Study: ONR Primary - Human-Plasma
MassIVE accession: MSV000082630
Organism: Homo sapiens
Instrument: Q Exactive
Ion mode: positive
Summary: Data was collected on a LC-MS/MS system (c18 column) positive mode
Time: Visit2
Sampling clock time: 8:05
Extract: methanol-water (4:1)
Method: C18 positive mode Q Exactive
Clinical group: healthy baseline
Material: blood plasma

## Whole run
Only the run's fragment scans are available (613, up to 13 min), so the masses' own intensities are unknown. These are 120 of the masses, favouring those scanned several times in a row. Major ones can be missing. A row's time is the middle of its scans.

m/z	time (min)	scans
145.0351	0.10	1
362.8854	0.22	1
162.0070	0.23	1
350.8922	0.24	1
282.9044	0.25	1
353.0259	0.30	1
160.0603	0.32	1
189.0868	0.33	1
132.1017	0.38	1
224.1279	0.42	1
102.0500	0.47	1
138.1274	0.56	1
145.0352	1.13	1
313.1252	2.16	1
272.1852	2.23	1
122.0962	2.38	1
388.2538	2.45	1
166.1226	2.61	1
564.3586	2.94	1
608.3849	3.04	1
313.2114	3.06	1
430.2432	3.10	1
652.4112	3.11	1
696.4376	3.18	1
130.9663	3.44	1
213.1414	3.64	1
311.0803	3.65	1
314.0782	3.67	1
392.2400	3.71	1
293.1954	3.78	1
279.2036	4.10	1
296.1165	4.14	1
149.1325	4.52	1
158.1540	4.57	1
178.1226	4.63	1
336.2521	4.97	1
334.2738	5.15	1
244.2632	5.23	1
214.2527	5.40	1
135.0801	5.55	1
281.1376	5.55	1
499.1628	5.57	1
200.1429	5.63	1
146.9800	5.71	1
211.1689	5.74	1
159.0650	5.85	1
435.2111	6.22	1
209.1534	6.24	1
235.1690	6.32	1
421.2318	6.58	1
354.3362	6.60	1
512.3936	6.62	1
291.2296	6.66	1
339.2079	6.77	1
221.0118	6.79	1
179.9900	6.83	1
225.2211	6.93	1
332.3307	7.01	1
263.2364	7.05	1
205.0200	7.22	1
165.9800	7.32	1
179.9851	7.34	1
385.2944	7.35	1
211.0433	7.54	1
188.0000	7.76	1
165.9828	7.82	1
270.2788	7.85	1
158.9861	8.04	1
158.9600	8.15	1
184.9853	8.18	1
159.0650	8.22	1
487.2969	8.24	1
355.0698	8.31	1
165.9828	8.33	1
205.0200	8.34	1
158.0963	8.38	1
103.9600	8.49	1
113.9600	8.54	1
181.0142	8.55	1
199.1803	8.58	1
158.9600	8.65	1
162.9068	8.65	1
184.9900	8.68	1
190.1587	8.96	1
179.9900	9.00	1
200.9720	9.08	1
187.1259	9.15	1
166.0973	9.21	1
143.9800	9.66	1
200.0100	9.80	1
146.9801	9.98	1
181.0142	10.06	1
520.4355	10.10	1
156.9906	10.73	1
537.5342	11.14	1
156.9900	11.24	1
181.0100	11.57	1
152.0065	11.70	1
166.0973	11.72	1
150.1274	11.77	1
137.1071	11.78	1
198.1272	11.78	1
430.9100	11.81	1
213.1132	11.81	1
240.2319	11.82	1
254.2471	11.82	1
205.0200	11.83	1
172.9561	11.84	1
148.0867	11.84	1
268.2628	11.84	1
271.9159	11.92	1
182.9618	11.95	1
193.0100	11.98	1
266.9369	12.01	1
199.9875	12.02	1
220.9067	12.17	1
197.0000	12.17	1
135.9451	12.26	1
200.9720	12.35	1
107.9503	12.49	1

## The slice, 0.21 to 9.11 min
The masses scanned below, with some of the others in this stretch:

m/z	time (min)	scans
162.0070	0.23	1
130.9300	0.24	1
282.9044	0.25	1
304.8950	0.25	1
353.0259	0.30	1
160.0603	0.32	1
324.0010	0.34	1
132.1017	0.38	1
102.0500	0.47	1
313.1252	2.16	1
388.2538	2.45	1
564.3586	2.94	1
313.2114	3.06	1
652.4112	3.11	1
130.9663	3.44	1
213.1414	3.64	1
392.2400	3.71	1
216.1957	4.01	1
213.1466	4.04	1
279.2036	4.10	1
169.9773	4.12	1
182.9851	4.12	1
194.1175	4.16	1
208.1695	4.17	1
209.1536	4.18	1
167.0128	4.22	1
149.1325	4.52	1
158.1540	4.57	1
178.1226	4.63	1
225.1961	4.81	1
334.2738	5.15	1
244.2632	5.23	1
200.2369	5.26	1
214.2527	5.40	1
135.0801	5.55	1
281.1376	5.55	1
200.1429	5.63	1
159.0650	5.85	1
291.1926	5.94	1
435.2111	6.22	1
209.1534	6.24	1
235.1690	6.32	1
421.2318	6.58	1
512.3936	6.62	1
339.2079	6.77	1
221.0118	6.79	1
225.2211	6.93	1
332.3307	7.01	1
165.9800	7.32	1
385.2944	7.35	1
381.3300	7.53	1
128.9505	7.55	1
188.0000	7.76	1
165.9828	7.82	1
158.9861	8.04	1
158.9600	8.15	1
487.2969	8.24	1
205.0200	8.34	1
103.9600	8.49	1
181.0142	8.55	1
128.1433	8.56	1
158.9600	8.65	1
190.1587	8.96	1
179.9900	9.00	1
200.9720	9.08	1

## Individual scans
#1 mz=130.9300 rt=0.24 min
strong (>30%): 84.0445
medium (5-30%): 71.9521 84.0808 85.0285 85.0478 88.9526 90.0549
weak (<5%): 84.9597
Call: Unassigned.

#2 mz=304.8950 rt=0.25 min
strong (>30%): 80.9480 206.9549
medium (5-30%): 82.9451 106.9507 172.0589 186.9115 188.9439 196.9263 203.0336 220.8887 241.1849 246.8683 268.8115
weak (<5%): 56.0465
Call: Likely inorganic or metal-containing ion.

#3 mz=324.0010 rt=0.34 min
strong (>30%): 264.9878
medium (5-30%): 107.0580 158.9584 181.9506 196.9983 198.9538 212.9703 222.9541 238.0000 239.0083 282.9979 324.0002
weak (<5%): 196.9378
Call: Candidate ion formulas, none certain: C10H11ClF3KNO3+, score 0.14.

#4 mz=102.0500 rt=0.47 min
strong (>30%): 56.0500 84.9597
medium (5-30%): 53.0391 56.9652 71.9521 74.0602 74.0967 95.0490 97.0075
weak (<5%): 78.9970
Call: No confident match or formula.

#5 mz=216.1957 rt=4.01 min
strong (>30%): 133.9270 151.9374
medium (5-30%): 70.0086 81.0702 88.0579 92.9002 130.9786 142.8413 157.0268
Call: Ion formula probably C12H26NO2+. Another ion of the same compound would help confirm this. Some main peaks are unassigned, so the spectrum may be mixed.

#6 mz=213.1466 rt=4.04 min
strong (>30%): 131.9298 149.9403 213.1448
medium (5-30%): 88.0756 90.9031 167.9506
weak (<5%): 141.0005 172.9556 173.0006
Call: Likely inorganic or metal-containing ion.

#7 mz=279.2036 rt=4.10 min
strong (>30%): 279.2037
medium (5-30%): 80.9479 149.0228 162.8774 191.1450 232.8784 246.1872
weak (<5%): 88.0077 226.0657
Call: Ion formula probably C14H28N2NaO2+. Another ion of the same compound would help confirm this.

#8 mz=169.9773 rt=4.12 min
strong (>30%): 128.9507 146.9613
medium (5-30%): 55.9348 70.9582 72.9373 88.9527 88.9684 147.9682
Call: Likely inorganic or metal-containing ion.

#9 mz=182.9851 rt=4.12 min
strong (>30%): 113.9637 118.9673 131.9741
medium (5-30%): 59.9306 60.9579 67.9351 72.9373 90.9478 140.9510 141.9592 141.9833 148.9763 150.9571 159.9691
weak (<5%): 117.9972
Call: Likely inorganic or metal-containing ion.

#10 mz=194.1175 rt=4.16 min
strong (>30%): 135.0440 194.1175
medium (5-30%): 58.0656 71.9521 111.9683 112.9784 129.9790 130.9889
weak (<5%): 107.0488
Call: C11H16NO2+; most likely C11H16NO2 as [M]+. No structure assigned.
Ranked candidates for C11H16NO2 [M]+:
  (4-carboxyphenyl)methyl-trimethylazanium, C[N+](C)(C)Cc1ccc(C(=O)O)cc1 (0.48)
  (3-carboxyphenyl)methyl-trimethylazanium, C[N+](C)(C)Cc1cccc(C(=O)O)c1 (0.03)
  not listed (0.49)
Peak assignments:
  194.1175: C11H16NO2+ (precursor)
  135.0440: C8H7O2+ loss of C3H9N
  107.0488: C7H7O+ loss of C4H9NO
  58.0656: C3H8N+ loss of C8H8O2

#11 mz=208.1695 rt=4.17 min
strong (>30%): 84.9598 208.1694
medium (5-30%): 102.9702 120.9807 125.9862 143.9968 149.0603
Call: Ion formula probably C13H22NO+. This scan alone may not settle the call. Some main peaks are unassigned, so the spectrum may be mixed.

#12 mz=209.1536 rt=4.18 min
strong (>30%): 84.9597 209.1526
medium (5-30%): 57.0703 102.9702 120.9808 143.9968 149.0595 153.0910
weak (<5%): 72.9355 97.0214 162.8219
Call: Ion formula probably C13H21O2+. This scan alone may not settle the call.

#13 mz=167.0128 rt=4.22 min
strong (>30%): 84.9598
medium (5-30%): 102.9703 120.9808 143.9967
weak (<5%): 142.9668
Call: Likely inorganic or metal-containing ion.

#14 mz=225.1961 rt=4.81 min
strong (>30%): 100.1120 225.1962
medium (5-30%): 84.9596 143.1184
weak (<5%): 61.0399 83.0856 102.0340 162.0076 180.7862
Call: Likely Dicyclohexylurea, O=C(NC1CCCCC1)NC1CCCCC1 (C13H24N2O, [M+H]+). Class: Organic carbonic acids and derivatives.
Ranked candidates for C13H24N2O [M+H]+:
  Dicyclohexylurea, O=C(NC1CCCCC1)NC1CCCCC1 (0.89)
  not listed (0.11)
Peak assignments:
  225.1962: C13H25N2O+ (precursor)
  143.1184: C7H15N2O+ (*NC(=O)NC1CCCCC1)
  100.1120: C6H14N+ (*NC1CCCCC1)
  83.0856: C6H11+ (*C1CCCCC1)

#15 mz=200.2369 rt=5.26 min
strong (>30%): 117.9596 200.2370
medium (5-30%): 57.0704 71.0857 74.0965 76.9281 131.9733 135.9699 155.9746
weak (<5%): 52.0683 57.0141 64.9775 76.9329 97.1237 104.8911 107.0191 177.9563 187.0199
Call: Composition C13H30N+; not identified further.

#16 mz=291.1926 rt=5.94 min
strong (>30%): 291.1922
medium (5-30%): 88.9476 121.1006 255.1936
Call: Ion formula probably C16H28NaO3+.

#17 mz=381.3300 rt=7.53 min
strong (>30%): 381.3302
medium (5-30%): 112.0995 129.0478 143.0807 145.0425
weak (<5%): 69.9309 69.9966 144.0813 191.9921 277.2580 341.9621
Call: No confident match or formula.

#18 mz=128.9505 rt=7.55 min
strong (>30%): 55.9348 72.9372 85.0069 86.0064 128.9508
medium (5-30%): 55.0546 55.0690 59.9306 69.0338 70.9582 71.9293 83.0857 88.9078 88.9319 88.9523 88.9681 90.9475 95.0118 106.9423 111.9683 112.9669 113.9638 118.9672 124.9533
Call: Likely inorganic or metal-containing ion.

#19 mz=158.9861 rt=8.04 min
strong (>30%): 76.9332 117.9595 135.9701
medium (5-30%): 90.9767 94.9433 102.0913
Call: Likely inorganic or metal-containing ion.

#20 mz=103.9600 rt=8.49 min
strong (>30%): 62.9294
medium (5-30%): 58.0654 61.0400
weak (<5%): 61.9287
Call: Likely inorganic or metal-containing ion. This scan alone may not settle the call.

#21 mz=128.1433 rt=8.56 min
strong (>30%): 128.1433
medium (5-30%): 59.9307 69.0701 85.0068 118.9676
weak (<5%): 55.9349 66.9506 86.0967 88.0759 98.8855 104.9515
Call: C8H18N+; most likely C8H17N as [M+H]+. No structure assigned.

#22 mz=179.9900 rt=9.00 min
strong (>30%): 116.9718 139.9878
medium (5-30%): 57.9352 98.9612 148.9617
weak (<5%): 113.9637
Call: Likely inorganic or metal-containing ion.

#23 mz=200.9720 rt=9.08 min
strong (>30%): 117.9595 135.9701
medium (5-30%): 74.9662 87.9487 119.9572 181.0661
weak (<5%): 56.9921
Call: Likely inorganic or metal-containing ion.

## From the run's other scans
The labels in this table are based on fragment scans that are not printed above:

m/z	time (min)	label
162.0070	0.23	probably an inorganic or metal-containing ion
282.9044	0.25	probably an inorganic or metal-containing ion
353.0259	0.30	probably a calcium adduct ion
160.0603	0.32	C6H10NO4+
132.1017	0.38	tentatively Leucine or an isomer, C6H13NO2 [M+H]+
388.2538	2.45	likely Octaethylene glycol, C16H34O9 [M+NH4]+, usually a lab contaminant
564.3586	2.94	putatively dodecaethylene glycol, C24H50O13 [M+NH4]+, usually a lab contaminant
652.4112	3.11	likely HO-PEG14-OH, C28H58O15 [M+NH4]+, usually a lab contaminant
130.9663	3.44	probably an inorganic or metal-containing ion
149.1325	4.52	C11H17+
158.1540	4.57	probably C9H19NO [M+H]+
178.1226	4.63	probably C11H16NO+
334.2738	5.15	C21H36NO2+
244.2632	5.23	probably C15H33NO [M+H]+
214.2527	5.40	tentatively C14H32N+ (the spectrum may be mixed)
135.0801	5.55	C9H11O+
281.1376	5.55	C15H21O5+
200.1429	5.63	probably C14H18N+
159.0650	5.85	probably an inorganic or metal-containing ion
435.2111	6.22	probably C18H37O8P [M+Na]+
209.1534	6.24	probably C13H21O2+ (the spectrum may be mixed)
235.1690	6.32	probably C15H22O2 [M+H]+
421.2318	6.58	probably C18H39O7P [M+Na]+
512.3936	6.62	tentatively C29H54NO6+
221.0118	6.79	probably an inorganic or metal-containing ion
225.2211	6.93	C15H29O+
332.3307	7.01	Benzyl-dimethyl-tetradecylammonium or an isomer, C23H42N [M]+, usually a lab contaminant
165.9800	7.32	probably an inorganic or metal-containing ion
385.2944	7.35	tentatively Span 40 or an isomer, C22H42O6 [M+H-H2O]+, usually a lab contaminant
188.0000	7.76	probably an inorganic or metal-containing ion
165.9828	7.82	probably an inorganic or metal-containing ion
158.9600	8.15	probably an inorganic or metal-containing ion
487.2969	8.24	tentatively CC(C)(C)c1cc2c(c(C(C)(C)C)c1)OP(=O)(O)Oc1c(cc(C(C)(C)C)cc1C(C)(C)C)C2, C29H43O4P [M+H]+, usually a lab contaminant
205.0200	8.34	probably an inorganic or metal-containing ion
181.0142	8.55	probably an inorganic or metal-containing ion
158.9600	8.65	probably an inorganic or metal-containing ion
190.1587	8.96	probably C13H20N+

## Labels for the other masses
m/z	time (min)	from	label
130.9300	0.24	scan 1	not assigned
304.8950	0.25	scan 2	probably an inorganic or metal-containing ion
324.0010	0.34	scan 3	not assigned
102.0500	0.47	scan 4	not assigned
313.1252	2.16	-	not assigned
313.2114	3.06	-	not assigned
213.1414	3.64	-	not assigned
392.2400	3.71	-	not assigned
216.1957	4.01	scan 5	tentatively C12H26NO2+ (the spectrum may be mixed)
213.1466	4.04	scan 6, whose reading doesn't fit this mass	not assigned
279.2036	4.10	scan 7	tentatively C14H28N2NaO2+
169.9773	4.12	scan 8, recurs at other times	probably an inorganic or metal-containing ion (perhaps background, or a peak's tail)
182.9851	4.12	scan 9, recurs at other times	probably an inorganic or metal-containing ion (perhaps background, or a peak's tail)
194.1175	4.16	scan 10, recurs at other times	probably C11H16NO2 [M]+ (perhaps background, or a peak's tail)
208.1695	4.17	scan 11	tentatively C13H22NO+ (the spectrum may be mixed)
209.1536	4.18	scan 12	tentatively C13H21O2+
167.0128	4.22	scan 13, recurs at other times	probably an inorganic or metal-containing ion (perhaps background, or a peak's tail)
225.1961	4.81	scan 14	likely Dicyclohexylurea, C13H24N2O [M+H]+, usually a lab contaminant
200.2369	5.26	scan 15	probably C13H30N+
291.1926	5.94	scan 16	tentatively C16H28NaO3+
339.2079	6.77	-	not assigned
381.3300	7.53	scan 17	not assigned
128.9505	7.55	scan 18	probably an inorganic or metal-containing ion
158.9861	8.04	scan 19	probably an inorganic or metal-containing ion
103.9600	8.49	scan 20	probably an inorganic or metal-containing ion
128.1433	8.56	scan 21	probably C8H17N [M+H]+
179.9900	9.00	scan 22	probably an inorganic or metal-containing ion
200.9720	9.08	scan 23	probably an inorganic or metal-containing ion